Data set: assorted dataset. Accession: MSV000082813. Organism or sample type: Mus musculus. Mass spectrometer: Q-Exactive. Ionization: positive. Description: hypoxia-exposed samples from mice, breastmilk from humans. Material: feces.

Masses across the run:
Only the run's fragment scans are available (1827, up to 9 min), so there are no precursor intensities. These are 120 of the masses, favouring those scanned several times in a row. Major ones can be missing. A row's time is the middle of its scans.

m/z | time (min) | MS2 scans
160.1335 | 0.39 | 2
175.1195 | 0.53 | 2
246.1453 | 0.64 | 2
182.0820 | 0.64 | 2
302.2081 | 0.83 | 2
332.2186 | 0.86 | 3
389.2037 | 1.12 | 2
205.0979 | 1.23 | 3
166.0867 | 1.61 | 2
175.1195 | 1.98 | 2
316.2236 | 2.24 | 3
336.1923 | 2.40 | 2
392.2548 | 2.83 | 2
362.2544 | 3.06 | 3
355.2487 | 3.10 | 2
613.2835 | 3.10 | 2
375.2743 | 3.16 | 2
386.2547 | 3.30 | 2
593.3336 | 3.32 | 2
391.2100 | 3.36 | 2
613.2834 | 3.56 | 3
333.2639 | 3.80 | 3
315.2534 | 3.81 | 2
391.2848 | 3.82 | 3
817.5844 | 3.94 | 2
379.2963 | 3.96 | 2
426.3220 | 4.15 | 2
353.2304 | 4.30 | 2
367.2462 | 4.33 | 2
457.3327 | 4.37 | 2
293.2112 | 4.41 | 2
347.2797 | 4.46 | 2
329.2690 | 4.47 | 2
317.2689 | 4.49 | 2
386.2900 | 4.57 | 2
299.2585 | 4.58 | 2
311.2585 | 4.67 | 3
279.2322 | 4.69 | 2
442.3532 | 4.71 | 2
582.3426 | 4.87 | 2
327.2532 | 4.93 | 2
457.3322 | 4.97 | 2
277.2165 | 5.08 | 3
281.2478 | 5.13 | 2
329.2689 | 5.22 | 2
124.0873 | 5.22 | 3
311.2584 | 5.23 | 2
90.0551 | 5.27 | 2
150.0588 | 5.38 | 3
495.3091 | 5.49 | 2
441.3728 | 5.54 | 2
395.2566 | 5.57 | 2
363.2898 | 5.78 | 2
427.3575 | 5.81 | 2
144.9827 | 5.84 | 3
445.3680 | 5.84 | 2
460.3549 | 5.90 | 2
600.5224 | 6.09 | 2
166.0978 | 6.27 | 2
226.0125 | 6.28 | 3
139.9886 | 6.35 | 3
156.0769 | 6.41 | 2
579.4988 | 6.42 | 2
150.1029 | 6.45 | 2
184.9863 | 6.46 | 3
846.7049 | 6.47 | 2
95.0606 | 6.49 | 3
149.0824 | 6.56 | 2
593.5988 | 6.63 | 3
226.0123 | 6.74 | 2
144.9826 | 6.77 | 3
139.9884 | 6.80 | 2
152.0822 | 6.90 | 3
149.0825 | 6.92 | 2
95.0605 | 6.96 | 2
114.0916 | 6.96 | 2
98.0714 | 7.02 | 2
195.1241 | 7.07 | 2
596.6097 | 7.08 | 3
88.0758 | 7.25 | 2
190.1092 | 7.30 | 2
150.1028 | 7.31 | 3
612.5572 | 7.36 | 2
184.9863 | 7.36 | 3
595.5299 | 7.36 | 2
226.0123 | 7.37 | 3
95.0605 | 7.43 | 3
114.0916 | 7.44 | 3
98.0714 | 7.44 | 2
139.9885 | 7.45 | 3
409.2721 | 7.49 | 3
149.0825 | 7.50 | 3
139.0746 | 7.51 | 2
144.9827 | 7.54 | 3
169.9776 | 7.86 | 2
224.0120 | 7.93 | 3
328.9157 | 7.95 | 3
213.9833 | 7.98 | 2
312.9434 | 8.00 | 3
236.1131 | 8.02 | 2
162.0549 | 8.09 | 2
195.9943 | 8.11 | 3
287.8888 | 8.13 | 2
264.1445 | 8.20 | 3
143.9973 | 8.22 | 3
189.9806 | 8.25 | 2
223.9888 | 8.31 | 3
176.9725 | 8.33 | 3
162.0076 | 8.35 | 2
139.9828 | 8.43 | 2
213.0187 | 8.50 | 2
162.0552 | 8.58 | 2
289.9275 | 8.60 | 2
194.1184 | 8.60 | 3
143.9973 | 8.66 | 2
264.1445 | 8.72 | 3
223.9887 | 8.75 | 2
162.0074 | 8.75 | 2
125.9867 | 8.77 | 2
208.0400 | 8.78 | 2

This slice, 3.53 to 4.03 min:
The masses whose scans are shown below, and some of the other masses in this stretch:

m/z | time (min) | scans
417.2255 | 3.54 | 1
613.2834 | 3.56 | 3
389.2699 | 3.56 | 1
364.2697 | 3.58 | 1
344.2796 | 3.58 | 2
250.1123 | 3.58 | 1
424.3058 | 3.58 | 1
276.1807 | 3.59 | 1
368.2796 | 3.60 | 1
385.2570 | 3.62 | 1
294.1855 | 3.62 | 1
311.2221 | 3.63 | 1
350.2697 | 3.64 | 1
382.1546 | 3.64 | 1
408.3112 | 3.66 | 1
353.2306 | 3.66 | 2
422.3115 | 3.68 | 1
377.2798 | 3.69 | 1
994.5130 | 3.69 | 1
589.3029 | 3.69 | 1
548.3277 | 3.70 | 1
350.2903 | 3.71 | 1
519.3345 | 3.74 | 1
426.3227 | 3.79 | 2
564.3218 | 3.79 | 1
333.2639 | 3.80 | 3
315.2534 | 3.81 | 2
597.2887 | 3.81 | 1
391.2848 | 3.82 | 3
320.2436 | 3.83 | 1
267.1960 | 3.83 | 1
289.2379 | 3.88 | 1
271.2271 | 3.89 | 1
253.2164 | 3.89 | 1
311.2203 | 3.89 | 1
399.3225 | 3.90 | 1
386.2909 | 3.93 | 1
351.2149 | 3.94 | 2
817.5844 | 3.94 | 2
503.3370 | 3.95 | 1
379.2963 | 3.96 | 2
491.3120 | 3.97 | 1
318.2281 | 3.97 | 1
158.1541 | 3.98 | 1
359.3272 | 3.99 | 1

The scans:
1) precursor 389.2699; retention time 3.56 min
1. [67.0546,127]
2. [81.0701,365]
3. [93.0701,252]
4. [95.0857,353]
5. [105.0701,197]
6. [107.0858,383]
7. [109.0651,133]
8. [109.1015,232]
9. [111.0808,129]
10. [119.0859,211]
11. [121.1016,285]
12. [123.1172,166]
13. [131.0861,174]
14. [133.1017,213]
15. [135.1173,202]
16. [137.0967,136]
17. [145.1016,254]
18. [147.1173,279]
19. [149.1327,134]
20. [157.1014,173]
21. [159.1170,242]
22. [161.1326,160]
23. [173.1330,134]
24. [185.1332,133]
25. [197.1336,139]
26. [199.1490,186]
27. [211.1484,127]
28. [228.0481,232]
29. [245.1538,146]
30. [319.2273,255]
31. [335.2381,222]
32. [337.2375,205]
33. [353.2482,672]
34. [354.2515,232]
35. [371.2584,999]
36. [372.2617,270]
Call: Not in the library, but it fragments like Alfaxalone (CC(=O)C1CCC2C3CCC4CC(O)CCC4(C)C3C(=O)CC12C) offset by +56.0262 = +C3H4O. (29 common, 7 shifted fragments) Likely C24H36O4, observed as [M+H]+. Treat the relationship as a lead only.
Peak assignments:
m/z 371.2584 C24H35O3+
m/z 353.2482 C24H33O2+
m/z 335.2381 C24H31O+
m/z 211.1484 C16H19+
m/z 199.1490 C15H19+
m/z 197.1336 C15H17+
m/z 185.1332 C14H17+
m/z 173.1330 C13H17+
m/z 159.1170 C12H15+
m/z 157.1014 C12H13+
m/z 149.1327 C11H17+
m/z 147.1173 C11H15+
m/z 145.1016 C11H13+
m/z 137.0967 C9H13O+
m/z 133.1017 C10H13+
m/z 131.0861 C10H11+
m/z 119.0859 C9H11+
m/z 111.0808 C7H11O+
m/z 109.1015 C8H13+
m/z 107.0858 C8H11+
m/z 105.0701 C8H9+
m/z 95.0857 C7H11+
m/z 93.0701 C7H9+
m/z 81.0701 C6H9+
m/z 67.0546 C5H7+

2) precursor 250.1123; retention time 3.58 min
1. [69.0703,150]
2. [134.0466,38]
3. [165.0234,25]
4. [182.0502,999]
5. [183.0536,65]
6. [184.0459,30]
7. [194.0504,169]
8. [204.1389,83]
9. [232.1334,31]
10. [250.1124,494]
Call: Ion formula C11H16N5S+; adduct and structure open.
Peak assignments:
m/z 250.1124 precursor
m/z 194.0504 C7H8N5S+
m/z 182.0502 C6H8N5S+
m/z 69.0703 C5H9+

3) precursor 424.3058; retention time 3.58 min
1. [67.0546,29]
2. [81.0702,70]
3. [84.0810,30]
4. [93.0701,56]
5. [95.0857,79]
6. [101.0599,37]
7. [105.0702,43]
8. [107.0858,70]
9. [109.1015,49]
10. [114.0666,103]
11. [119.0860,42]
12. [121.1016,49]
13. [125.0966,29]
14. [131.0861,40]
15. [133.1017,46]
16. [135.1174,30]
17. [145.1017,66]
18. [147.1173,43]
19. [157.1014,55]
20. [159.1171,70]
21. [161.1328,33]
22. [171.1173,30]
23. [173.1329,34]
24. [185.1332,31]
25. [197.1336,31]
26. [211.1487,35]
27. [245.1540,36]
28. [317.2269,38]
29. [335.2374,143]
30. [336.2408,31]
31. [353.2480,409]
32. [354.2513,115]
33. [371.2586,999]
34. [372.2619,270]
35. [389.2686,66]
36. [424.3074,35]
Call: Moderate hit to 3-Dehydrocholic acid, CC(CCC(=O)O)C1CCC2C3C(O)CC4CC(=O)CCC4(C)C3CC(O)C12C; C24H38O5 as [M+NH4]+. The formula is firmer than the structure.
Peak assignments:
m/z 424.3074 precursor
m/z 371.2586 C24H35O3+
m/z 353.2480 C24H33O2+
m/z 335.2374 C24H31O+
m/z 211.1487 C16H19+
m/z 197.1336 C15H17+
m/z 185.1332 C14H17+
m/z 173.1329 C13H17+
m/z 171.1173 C13H15+
m/z 159.1171 C12H15+
m/z 157.1014 C12H13+
m/z 147.1173 C11H15+
m/z 145.1017 C11H13+
m/z 133.1017 C10H13+
m/z 131.0861 C10H11+
m/z 119.0860 C9H11+
m/z 107.0858 C8H11+
m/z 105.0702 C8H9+
m/z 95.0857 C7H11+
m/z 93.0701 C7H9+
m/z 81.0702 C6H9+
m/z 67.0546 C5H7+

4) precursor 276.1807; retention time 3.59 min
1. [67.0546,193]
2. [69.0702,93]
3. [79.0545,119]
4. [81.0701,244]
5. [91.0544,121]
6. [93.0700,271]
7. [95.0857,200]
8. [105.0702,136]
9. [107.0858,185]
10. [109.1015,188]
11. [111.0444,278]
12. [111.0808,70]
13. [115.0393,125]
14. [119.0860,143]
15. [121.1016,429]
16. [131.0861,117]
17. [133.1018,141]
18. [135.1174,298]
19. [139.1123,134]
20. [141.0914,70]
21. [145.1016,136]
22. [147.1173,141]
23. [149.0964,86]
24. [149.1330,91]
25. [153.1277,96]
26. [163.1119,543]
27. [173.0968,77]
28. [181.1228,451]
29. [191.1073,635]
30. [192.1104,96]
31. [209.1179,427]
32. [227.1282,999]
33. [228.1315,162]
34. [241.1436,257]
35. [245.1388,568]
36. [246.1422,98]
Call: Ion formula C13H26NO5+; adduct and structure open.
Peak assignments:
m/z 245.1388 C12H21O5+
m/z 241.1436 C13H21O4+
m/z 227.1282 C12H19O4+
m/z 209.1179 C12H17O3+
m/z 191.1073 C12H15O2+
m/z 181.1228 C11H17O2+
m/z 173.0968 C12H13O+
m/z 163.1119 C11H15O+
m/z 153.1277 C10H17O+
m/z 149.1330 C11H17+
m/z 149.0964 C10H13O+
m/z 147.1173 C11H15+
m/z 145.1016 C11H13+
m/z 141.0914 C8H13O2+
m/z 139.1123 C9H15O+
m/z 133.1018 C10H13+
m/z 131.0861 C10H11+
m/z 119.0860 C9H11+
m/z 115.0393 C5H7O3+
m/z 111.0808 C7H11O+
m/z 111.0444 C6H7O2+
m/z 109.1015 C8H13+
m/z 107.0858 C8H11+
m/z 105.0702 C8H9+
m/z 95.0857 C7H11+
m/z 93.0700 C7H9+
m/z 91.0544 C7H7+
m/z 81.0701 C6H9+
m/z 79.0545 C6H7+
m/z 69.0702 C5H9+
m/z 67.0546 C5H7+

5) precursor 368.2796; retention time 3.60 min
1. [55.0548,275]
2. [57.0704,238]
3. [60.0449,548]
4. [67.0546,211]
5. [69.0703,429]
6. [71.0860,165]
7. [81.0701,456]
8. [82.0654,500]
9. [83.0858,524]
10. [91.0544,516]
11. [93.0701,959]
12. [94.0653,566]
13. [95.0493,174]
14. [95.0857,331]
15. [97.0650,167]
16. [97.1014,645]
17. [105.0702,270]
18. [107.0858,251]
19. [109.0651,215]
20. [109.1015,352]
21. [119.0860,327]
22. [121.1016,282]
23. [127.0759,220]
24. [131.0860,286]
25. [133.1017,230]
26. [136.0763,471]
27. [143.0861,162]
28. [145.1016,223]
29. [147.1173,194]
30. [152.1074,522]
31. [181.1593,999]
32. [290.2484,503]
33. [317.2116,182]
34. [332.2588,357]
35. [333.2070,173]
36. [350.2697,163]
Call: Ion formula C21H38NO4+; adduct and structure open.
Peak assignments:
m/z 350.2697 C21H36NO3+
m/z 332.2588 C21H34NO2+
m/z 290.2484 C19H32NO+
m/z 181.1593 C12H21O+
m/z 152.1074 C9H14NO+
m/z 147.1173 C11H15+
m/z 145.1016 C11H13+
m/z 143.0861 C11H11+
m/z 136.0763 C8H10NO+
m/z 133.1017 C10H13+
m/z 131.0860 C10H11+
m/z 127.0759 C7H11O2+
m/z 119.0860 C9H11+
m/z 109.1015 C8H13+
m/z 109.0651 C7H9O+
m/z 107.0858 C8H11+
m/z 105.0702 C8H9+
m/z 97.1014 C7H13+
m/z 97.0650 C6H9O+
m/z 95.0857 C7H11+
m/z 95.0493 C6H7O+
m/z 94.0653 C6H8N+
m/z 93.0701 C7H9+
m/z 91.0544 C7H7+
m/z 83.0858 C6H11+
m/z 82.0654 C5H8N+
m/z 81.0701 C6H9+
m/z 71.0860 C5H11+
m/z 69.0703 C5H9+
m/z 67.0546 C5H7+
m/z 60.0449 C2H6NO+
m/z 57.0704 C4H9+
m/z 55.0548 C4H7+

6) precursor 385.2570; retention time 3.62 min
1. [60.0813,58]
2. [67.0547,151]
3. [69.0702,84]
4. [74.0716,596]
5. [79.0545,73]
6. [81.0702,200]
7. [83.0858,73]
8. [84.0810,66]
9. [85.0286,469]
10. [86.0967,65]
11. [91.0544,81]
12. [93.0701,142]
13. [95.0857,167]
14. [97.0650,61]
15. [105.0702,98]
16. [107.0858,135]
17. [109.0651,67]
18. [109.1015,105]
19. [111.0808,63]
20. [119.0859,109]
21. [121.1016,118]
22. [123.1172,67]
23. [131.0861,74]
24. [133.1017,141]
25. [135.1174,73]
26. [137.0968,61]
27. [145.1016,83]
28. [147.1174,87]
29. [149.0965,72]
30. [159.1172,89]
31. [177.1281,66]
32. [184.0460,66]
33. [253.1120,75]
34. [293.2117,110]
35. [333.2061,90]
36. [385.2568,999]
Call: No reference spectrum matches. Formula candidates: C17H33N6O4+ 0.09. Small ions: 159.1172 C12H15+, 149.0965 C10H13O+, 147.1174 C11H15+, 145.1016 C11H13+, 137.0968 C9H13O+, 133.1017 C10H13+, 131.0861 C10H11+, 123.1172 C9H15+, 119.0859 C9H11+, 111.0808 C7H11O+, 109.1015 C8H13+, 109.0651 C7H9O+, 107.0858 C8H11+, 105.0702 C8H9+, 97.0650 C6H9O+, 95.0857 C7H11+, 93.0701 C7H9+, 91.0544 C7H7+, 86.0967 C5H12N+, 85.0286 C4H5O2+, 84.0810 C5H10N+, 83.0858 C6H11+, 81.0702 C6H9+, 79.0545 C6H7+, 74.0716 C2H8N3+, 69.0702 C5H9+, 67.0547 C5H7+, 60.0813 C3H10N+.

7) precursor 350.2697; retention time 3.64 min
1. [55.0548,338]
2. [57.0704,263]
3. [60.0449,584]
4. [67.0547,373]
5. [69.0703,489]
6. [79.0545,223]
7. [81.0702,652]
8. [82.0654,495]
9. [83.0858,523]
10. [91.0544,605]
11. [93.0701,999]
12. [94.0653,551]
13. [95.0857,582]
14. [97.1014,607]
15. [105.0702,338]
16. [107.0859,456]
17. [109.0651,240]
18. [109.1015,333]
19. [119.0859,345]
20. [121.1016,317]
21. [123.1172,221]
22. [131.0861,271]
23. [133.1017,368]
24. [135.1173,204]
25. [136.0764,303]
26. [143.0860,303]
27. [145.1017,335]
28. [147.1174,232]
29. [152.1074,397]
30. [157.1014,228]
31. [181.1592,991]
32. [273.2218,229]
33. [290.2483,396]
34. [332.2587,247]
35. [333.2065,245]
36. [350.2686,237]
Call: Ion formula C21H36NO3+; adduct and structure open.
Peak assignments:
m/z 350.2686 precursor
m/z 332.2587 C21H34NO2+
m/z 290.2483 C19H32NO+
m/z 273.2218 C19H29O+
m/z 181.1592 C12H21O+
m/z 157.1014 C12H13+
m/z 152.1074 C9H14NO+
m/z 147.1174 C11H15+
m/z 145.1017 C11H13+
m/z 143.0860 C11H11+
m/z 136.0764 C8H10NO+
m/z 133.1017 C10H13+
m/z 131.0861 C10H11+
m/z 123.1172 C9H15+
m/z 119.0859 C9H11+
m/z 109.1015 C8H13+
m/z 109.0651 C7H9O+
m/z 107.0859 C8H11+
m/z 105.0702 C8H9+
m/z 97.1014 C7H13+
m/z 95.0857 C7H11+
m/z 94.0653 C6H8N+
m/z 93.0701 C7H9+
m/z 91.0544 C7H7+
m/z 83.0858 C6H11+
m/z 82.0654 C5H8N+
m/z 81.0702 C6H9+
m/z 79.0545 C6H7+
m/z 69.0703 C5H9+
m/z 67.0547 C5H7+
m/z 60.0449 C2H6NO+
m/z 57.0704 C4H9+
m/z 55.0548 C4H7+

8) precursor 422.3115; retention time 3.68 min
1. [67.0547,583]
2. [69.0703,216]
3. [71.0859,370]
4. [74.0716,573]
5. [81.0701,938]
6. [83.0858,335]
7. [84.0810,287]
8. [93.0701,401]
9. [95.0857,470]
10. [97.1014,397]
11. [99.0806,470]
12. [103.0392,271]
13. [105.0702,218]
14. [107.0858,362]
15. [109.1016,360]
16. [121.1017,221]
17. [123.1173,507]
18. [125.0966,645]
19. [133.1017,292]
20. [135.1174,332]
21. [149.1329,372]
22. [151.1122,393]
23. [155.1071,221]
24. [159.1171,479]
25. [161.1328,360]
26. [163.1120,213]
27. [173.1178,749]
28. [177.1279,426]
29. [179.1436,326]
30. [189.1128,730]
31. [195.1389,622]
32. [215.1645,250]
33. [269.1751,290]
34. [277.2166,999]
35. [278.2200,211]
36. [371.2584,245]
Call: Ion formula C21H44NO7+; adduct and structure open. Class: Fatty Acyls.
Peak assignments:
m/z 277.2166 C18H29O2+
m/z 215.1645 C12H23O3+
m/z 195.1389 C12H19O2+
m/z 189.1128 C9H17O4+
m/z 179.1436 C12H19O+
m/z 177.1279 C12H17O+
m/z 173.1178 C9H17O3+
m/z 163.1120 C11H15O+
m/z 161.1328 C12H17+
m/z 159.1171 C12H15+
m/z 155.1071 C9H15O2+
m/z 151.1122 C10H15O+
m/z 149.1329 C11H17+
m/z 133.1017 C10H13+
m/z 125.0966 C8H13O+
m/z 123.1173 C9H15+
m/z 109.1016 C8H13+
m/z 107.0858 C8H11+
m/z 105.0702 C8H9+
m/z 103.0392 C4H7O3+
m/z 99.0806 C6H11O+
m/z 97.1014 C7H13+
m/z 95.0857 C7H11+
m/z 93.0701 C7H9+
m/z 83.0858 C6H11+
m/z 81.0701 C6H9+
m/z 71.0859 C5H11+
m/z 69.0703 C5H9+
m/z 67.0547 C5H7+

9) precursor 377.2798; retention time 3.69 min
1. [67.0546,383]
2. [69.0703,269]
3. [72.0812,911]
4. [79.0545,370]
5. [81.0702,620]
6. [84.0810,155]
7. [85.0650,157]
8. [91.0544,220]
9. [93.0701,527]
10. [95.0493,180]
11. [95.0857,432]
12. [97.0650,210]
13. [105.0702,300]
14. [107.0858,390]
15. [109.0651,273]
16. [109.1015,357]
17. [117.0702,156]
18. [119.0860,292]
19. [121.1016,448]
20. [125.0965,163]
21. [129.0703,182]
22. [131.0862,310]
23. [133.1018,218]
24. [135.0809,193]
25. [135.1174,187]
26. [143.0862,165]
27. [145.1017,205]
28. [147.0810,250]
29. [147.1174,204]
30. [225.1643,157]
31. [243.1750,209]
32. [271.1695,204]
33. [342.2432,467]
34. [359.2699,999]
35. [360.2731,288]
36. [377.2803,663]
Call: C22H37N2O3+; most likely C22H36N2O3 as [M+H]+. No structure assigned.
Peak assignments:
m/z 377.2803 precursor
m/z 359.2699 C22H35N2O2+
m/z 342.2432 C22H32NO2+
m/z 243.1750 C17H23O+
m/z 147.1174 C11H15+
m/z 147.0810 C10H11O+
m/z 145.1017 C11H13+
m/z 143.0862 C11H11+
m/z 135.0809 C9H11O+
m/z 133.1018 C10H13+
m/z 131.0862 C10H11+
m/z 129.0703 C10H9+
m/z 125.0965 C8H13O+
m/z 119.0860 C9H11+
m/z 117.0702 C9H9+
m/z 109.1015 C8H13+
m/z 109.0651 C7H9O+
m/z 107.0858 C8H11+
m/z 105.0702 C8H9+
m/z 97.0650 C6H9O+
m/z 95.0857 C7H11+
m/z 95.0493 C6H7O+
m/z 93.0701 C7H9+
m/z 91.0544 C7H7+
m/z 85.0650 C5H9O+
m/z 84.0810 C5H10N+
m/z 81.0702 C6H9+
m/z 79.0545 C6H7+
m/z 72.0812 C4H10N+
m/z 69.0703 C5H9+
m/z 67.0546 C5H7+

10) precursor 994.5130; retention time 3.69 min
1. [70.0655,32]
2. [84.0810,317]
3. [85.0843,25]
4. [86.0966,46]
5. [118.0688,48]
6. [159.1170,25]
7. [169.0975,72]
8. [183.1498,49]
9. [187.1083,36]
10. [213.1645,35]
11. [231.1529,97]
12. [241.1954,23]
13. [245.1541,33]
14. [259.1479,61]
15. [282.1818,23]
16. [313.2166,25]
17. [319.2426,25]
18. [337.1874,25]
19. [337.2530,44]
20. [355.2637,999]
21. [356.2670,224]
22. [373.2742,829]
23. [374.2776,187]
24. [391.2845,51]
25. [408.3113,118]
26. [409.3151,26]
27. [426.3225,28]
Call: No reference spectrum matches. Formula: undetermined. Small ions: 169.0975 C8H13N2O2+, 84.0810 C5H10N+.

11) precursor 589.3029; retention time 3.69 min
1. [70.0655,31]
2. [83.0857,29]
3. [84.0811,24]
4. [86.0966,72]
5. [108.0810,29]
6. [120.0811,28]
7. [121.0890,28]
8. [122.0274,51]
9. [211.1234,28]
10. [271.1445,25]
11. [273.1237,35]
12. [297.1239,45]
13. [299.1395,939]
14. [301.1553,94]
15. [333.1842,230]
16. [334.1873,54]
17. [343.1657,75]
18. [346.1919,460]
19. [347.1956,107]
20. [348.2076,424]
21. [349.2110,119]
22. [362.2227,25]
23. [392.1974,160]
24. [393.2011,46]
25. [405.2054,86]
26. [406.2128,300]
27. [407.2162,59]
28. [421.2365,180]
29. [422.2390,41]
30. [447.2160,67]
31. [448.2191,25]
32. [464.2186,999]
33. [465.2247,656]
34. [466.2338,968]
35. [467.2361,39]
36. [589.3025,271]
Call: C33H41N4O6+; most likely C33H40N4O6 as [M+H]+. No structure assigned.
Peak assignments:
m/z 589.3025 precursor
m/z 466.2338 C26H32N3O5+
m/z 464.2186 C26H30N3O5+
m/z 421.2365 C25H31N3O3+•
m/z 406.2128 C24H28N3O3+
m/z 392.1974 C23H26N3O3+
m/z 348.2076 C22H26N3O+
m/z 346.1919 C22H24N3O+
m/z 343.1657 C19H23N2O4+
m/z 333.1842 C21H23N3O+•
m/z 301.1553 C17H21N2O3+
m/z 299.1395 C17H19N2O3+
m/z 297.1239 C17H17N2O3+
m/z 86.0966 C5H12N+

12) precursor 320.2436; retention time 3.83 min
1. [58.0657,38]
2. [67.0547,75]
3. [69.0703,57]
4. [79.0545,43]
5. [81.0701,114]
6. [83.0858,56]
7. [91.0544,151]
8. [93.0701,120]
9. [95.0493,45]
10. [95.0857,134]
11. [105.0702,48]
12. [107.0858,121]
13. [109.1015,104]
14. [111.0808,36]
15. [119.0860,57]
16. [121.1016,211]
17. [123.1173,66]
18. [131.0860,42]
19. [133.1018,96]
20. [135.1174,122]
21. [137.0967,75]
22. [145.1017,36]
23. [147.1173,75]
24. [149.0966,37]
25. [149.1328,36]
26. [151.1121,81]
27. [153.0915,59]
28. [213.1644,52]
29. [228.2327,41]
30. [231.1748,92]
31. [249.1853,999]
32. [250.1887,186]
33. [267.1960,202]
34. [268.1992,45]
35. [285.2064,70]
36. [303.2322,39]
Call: C16H34NO5+; most likely C16H30O5 as [M+NH4]+. No structure assigned.
Peak assignments:
m/z 285.2064 C16H29O4+
m/z 267.1960 C16H27O3+
m/z 249.1853 C16H25O2+
m/z 231.1748 C16H23O+
m/z 228.2327 C14H30NO+
m/z 153.0915 C9H13O2+
m/z 151.1121 C10H15O+
m/z 147.1173 C11H15+
m/z 137.0967 C9H13O+
m/z 133.1018 C10H13+
m/z 131.0860 C10H11+
m/z 123.1173 C9H15+
m/z 119.0860 C9H11+
m/z 109.1015 C8H13+
m/z 107.0858 C8H11+
m/z 105.0702 C8H9+
m/z 95.0857 C7H11+
m/z 95.0493 C6H7O+
m/z 93.0701 C7H9+
m/z 91.0544 C7H7+
m/z 83.0858 C6H11+
m/z 81.0701 C6H9+
m/z 79.0545 C6H7+
m/z 69.0703 C5H9+
m/z 67.0547 C5H7+

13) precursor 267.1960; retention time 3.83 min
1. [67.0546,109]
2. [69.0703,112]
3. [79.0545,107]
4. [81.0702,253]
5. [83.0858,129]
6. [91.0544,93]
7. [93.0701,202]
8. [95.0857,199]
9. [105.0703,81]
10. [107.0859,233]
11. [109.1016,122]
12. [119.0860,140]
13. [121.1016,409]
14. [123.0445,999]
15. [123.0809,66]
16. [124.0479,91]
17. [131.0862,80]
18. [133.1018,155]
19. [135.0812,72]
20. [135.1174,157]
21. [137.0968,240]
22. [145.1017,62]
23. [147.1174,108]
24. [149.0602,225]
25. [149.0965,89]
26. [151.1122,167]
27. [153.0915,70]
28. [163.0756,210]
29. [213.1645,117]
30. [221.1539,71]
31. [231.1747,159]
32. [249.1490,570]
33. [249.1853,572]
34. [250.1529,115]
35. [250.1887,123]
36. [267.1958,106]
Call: Comes out with scan 12, and together they fit one molecule, C16H30O5, as [M+NH4]+ there and [M+H-2H2O]+ here. So this ion is probably C16H27O3+.
Peak assignments:
m/z 267.1958 precursor
m/z 249.1853 C16H25O2+
m/z 231.1747 C16H23O+
m/z 221.1539 C14H21O2+
m/z 213.1645 C16H21+
m/z 153.0915 C9H13O2+
m/z 151.1122 C10H15O+
m/z 149.0965 C10H13O+
m/z 147.1174 C11H15+
m/z 145.1017 C11H13+
m/z 137.0968 C9H13O+
m/z 135.0812 C9H11O+
m/z 133.1018 C10H13+
m/z 131.0862 C10H11+
m/z 123.0809 C8H11O+
m/z 123.0445 C7H7O2+
m/z 119.0860 C9H11+
m/z 109.1016 C8H13+
m/z 107.0859 C8H11+
m/z 105.0703 C8H9+
m/z 95.0857 C7H11+
m/z 93.0701 C7H9+
m/z 91.0544 C7H7+
m/z 83.0858 C6H11+
m/z 81.0702 C6H9+
m/z 79.0545 C6H7+
m/z 69.0703 C5H9+
m/z 67.0546 C5H7+

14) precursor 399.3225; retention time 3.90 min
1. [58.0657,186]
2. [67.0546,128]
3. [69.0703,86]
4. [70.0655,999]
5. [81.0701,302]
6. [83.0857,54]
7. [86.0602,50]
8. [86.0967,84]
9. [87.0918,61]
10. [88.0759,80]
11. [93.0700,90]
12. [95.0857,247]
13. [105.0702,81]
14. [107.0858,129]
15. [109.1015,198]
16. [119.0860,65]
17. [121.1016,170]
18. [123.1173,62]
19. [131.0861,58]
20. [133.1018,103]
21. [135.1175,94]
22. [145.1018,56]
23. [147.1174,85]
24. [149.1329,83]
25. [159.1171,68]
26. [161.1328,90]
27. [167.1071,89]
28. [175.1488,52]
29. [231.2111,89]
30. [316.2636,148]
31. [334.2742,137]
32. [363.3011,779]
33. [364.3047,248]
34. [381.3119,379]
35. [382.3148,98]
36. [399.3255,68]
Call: C22H43N2O4+; most likely C22H42N2O4 as [M+H]+. No structure assigned.
Peak assignments:
m/z 399.3255 precursor
m/z 381.3119 C22H41N2O3+
m/z 363.3011 C22H39N2O2+
m/z 334.2742 C21H36NO2+
m/z 316.2636 C21H34NO+
m/z 175.1488 C13H19+
m/z 167.1071 C10H15O2+
m/z 161.1328 C12H17+
m/z 159.1171 C12H15+
m/z 149.1329 C11H17+
m/z 147.1174 C11H15+
m/z 145.1018 C11H13+
m/z 133.1018 C10H13+
m/z 131.0861 C10H11+
m/z 123.1173 C9H15+
m/z 119.0860 C9H11+
m/z 109.1015 C8H13+
m/z 107.0858 C8H11+
m/z 105.0702 C8H9+
m/z 95.0857 C7H11+
m/z 93.0700 C7H9+
m/z 88.0759 C4H10NO+
m/z 87.0918 C4H11N2+
m/z 86.0967 C5H12N+
m/z 86.0602 C4H8NO+
m/z 83.0857 C6H11+
m/z 81.0701 C6H9+
m/z 70.0655 C4H8N+
m/z 69.0703 C5H9+
m/z 67.0546 C5H7+
m/z 58.0657 C3H8N+

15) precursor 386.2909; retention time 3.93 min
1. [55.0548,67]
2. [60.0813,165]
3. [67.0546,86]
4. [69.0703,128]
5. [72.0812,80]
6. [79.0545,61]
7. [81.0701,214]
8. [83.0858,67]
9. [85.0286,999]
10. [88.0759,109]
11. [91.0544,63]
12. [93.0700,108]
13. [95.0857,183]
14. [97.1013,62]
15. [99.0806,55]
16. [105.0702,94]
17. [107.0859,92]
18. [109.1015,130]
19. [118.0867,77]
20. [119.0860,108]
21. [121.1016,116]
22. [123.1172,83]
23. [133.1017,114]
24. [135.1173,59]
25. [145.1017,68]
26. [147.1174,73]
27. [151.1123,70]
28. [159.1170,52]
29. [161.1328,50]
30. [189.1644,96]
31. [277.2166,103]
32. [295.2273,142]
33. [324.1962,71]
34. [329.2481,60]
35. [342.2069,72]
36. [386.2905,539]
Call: [M+H]+ of CAR 14:1;O, C21H39NO5 (rule-based lipid annotation). Only the carbons, unsaturation and extra oxygens of the chain are known.
Peak assignments:
m/z 386.2905 precursor
m/z 295.2273 C18H31O3+
m/z 277.2166 C18H29O2+
m/z 189.1644 C14H21+
m/z 161.1328 C12H17+
m/z 159.1170 C12H15+
m/z 151.1123 C10H15O+
m/z 147.1174 C11H15+
m/z 145.1017 C11H13+
m/z 133.1017 C10H13+
m/z 123.1172 C9H15+
m/z 119.0860 C9H11+
m/z 118.0867 C5H12NO2+
m/z 109.1015 C8H13+
m/z 107.0859 C8H11+
m/z 105.0702 C8H9+
m/z 99.0806 C6H11O+
m/z 97.1013 C7H13+
m/z 95.0857 C7H11+
m/z 93.0700 C7H9+
m/z 91.0544 C7H7+
m/z 88.0759 C4H10NO+
m/z 85.0286 C4H5O2+
m/z 83.0858 C6H11+
m/z 81.0701 C6H9+
m/z 79.0545 C6H7+
m/z 72.0812 C4H10N+
m/z 69.0703 C5H9+
m/z 67.0546 C5H7+
m/z 60.0813 C3H10N+
m/z 55.0548 C4H7+

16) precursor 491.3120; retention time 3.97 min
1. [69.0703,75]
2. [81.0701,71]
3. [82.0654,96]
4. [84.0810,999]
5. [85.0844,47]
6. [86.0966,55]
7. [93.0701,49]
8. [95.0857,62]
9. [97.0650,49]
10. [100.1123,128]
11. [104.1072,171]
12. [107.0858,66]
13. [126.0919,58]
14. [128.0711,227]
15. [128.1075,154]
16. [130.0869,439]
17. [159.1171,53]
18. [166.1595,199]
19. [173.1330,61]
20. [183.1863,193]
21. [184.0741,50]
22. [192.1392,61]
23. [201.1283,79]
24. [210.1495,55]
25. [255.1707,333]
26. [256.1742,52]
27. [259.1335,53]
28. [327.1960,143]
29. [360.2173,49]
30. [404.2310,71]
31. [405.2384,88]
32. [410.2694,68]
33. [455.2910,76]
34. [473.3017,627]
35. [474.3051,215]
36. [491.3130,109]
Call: Best ion formula, uncertain: C27H43N2O6+.
Peak assignments:
m/z 491.3130 precursor
m/z 473.3017 C27H41N2O5+
m/z 455.2910 C27H39N2O4+
m/z 410.2694 C26H36NO3+
m/z 405.2384 C22H33N2O5+
m/z 360.2173 C21H30NO4+
m/z 327.1960 C21H27O3+
m/z 259.1335 C16H19O3+
m/z 255.1707 C13H23N2O3+
m/z 210.1495 C12H20NO2+
m/z 201.1283 C14H17O+
m/z 192.1392 C12H18NO+
m/z 183.1863 C11H23N2+
m/z 173.1330 C13H17+
m/z 166.1595 C11H20N+
m/z 159.1171 C12H15+
m/z 130.0869 C6H12NO2+
m/z 128.1075 C7H14NO+
m/z 128.0711 C6H10NO2+
m/z 126.0919 C7H12NO+
m/z 107.0858 C8H11+
m/z 104.1072 C5H14NO+
m/z 100.1123 C6H14N+
m/z 97.0650 C6H9O+
m/z 95.0857 C7H11+
m/z 93.0701 C7H9+
m/z 86.0966 C5H12N+
m/z 84.0810 C5H10N+
m/z 82.0654 C5H8N+
m/z 81.0701 C6H9+
m/z 69.0703 C5H9+

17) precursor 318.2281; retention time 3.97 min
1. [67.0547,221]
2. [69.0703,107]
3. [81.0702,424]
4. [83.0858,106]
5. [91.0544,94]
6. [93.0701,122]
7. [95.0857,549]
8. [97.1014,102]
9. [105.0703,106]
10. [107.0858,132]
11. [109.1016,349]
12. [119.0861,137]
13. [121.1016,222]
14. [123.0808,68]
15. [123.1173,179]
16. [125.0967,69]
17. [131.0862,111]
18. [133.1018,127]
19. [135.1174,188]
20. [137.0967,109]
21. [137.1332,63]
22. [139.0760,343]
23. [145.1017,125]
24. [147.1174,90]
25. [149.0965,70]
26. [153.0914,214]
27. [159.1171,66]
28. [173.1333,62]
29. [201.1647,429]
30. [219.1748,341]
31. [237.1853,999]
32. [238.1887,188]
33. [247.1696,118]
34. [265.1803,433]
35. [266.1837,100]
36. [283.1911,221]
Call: C16H32NO5+; most likely C16H28O5 as [M+NH4]+. No structure assigned.
Peak assignments:
m/z 283.1911 C16H27O4+
m/z 265.1803 C16H25O3+
m/z 247.1696 C16H23O2+
m/z 237.1853 C15H25O2+
m/z 219.1748 C15H23O+
m/z 201.1647 C15H21+
m/z 173.1333 C13H17+
m/z 159.1171 C12H15+
m/z 153.0914 C9H13O2+
m/z 149.0965 C10H13O+
m/z 147.1174 C11H15+
m/z 145.1017 C11H13+
m/z 139.0760 C8H11O2+
m/z 137.1332 C10H17+
m/z 137.0967 C9H13O+
m/z 133.1018 C10H13+
m/z 131.0862 C10H11+
m/z 125.0967 C8H13O+
m/z 123.1173 C9H15+
m/z 123.0808 C8H11O+
m/z 119.0861 C9H11+
m/z 109.1016 C8H13+
m/z 107.0858 C8H11+
m/z 105.0703 C8H9+
m/z 97.1014 C7H13+
m/z 95.0857 C7H11+
m/z 93.0701 C7H9+
m/z 91.0544 C7H7+
m/z 83.0858 C6H11+
m/z 81.0702 C6H9+
m/z 69.0703 C5H9+
m/z 67.0547 C5H7+

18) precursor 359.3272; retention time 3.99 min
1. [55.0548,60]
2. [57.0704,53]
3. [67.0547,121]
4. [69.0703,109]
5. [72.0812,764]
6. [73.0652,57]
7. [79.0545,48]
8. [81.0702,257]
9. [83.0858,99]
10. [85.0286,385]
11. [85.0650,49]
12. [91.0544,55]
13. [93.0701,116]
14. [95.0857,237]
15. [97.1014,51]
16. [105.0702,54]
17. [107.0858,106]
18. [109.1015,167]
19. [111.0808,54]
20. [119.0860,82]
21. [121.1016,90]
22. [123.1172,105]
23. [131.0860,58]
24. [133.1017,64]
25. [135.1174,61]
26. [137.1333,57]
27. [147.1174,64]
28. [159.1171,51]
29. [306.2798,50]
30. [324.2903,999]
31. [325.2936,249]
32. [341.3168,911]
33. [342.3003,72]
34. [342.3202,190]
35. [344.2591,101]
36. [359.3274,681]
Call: Best ion formula, uncertain: C20H43N2O3+.
Peak assignments:
m/z 359.3274 precursor
m/z 342.3003 C20H40NO3+
m/z 341.3168 C20H41N2O2+
m/z 324.2903 C20H38NO2+
m/z 306.2798 C20H36NO+
m/z 159.1171 C12H15+
m/z 147.1174 C11H15+
m/z 137.1333 C10H17+
m/z 133.1017 C10H13+
m/z 131.0860 C10H11+
m/z 123.1172 C9H15+
m/z 119.0860 C9H11+
m/z 111.0808 C7H11O+
m/z 109.1015 C8H13+
m/z 107.0858 C8H11+
m/z 105.0702 C8H9+
m/z 97.1014 C7H13+
m/z 95.0857 C7H11+
m/z 93.0701 C7H9+
m/z 91.0544 C7H7+
m/z 85.0650 C5H9O+
m/z 85.0286 C4H5O2+
m/z 83.0858 C6H11+
m/z 81.0702 C6H9+
m/z 79.0545 C6H7+
m/z 73.0652 C4H9O+
m/z 72.0812 C4H10N+
m/z 69.0703 C5H9+
m/z 67.0547 C5H7+
m/z 57.0704 C4H9+
m/z 55.0548 C4H7+
Possible structures for C20H42N2O3 [M+H]+ (probability):
0.06 NCCCCNC(=O)CCCCCCCCC(O)CCCCCCO (in silico)
0.05 NCCCCNC(=O)CCCCCCCC(O)CCCCCCCO (in silico)
0.89 none of these

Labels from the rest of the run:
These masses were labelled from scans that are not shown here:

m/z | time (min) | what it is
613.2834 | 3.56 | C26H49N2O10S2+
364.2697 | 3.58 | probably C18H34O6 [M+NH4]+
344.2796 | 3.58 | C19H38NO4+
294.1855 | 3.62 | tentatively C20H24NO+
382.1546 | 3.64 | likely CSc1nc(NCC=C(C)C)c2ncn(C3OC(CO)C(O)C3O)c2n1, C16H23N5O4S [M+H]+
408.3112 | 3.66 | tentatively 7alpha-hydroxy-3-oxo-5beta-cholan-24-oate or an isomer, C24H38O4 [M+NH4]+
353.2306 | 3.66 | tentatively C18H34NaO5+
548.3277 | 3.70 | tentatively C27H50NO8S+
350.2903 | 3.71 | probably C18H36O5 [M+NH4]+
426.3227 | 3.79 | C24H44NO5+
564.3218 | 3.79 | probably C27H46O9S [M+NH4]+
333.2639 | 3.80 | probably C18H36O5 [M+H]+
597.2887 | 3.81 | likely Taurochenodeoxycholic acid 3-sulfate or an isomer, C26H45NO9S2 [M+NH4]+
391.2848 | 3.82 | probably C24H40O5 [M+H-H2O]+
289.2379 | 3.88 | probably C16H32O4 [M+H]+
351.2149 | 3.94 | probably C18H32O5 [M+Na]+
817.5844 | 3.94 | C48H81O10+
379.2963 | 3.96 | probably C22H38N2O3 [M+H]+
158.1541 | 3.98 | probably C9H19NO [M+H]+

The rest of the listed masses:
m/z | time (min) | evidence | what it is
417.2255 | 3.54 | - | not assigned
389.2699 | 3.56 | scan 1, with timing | probably [M+H-H2O]+ of the molecule that gives 424.3058 (tentatively 3-Dehydrocholic acid or an isomer)
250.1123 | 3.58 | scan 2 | C11H16N5S+
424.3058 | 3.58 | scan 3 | tentatively 3-Dehydrocholic acid or an isomer, C24H38O5 [M+NH4]+
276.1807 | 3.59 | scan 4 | C13H26NO5+
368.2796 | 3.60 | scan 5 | C21H38NO4+
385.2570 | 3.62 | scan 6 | not assigned
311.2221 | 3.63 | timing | probably [M+H-2H2O]+ of the molecule that gives 364.2697 (C18H34O6)
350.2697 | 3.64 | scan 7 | C21H36NO3+
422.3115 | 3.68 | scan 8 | C21H44NO7+
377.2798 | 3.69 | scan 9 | probably C22H36N2O3 [M+H]+
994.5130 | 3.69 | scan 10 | not assigned
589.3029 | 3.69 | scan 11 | probably C33H40N4O6 [M+H]+
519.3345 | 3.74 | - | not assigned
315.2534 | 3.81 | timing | probably [M+H-H2O]+ of the molecule that gives 333.2639 (C18H36O5)
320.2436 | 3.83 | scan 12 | probably C16H30O5 [M+NH4]+
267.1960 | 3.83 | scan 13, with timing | probably [M+H-2H2O]+ of the molecule that gives 320.2436 (C16H30O5)
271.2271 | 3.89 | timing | probably [M+H-H2O]+ of the molecule that gives 289.2379 (C16H32O4)
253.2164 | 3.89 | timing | probably [M+H-2H2O]+ of the molecule that gives 289.2379 (C16H32O4)
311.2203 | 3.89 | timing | probably [M+Na]+ of the molecule that gives 289.2379 (C16H32O4)
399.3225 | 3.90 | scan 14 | probably C22H42N2O4 [M+H]+
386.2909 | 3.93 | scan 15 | CAR 14:1;O, C21H39NO5 [M+H]+
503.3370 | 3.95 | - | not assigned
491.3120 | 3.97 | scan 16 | tentatively C27H43N2O6+
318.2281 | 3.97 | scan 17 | probably C16H28O5 [M+NH4]+
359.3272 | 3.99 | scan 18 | tentatively C20H43N2O3+

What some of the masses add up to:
- At 3.58 min, 2 masses probably come from one molecule, C18H34O6: 364.2697 [M+NH4]+ and 311.2221 [M+H-2H2O]+.
- At 3.58 min, 2 masses probably come from one molecule, tentatively 3-Dehydrocholic acid or an isomer (C24H38O5): 424.3058 [M+NH4]+ and 389.2699 [M+H-H2O]+.
- At 3.80 min, 2 masses probably come from one molecule, C18H36O5: 333.2639 [M+H]+ and 315.2534 [M+H-H2O]+.
- At 3.83 min, 2 masses probably come from one molecule, C16H30O5: 320.2436 [M+NH4]+ and 267.1960 [M+H-2H2O]+.
- At 3.88 min, 4 masses probably come from one molecule, C16H32O4: 289.2379 [M+H]+, 311.2203 [M+Na]+, 271.2271 [M+H-H2O]+ and 253.2164 [M+H-2H2O]+.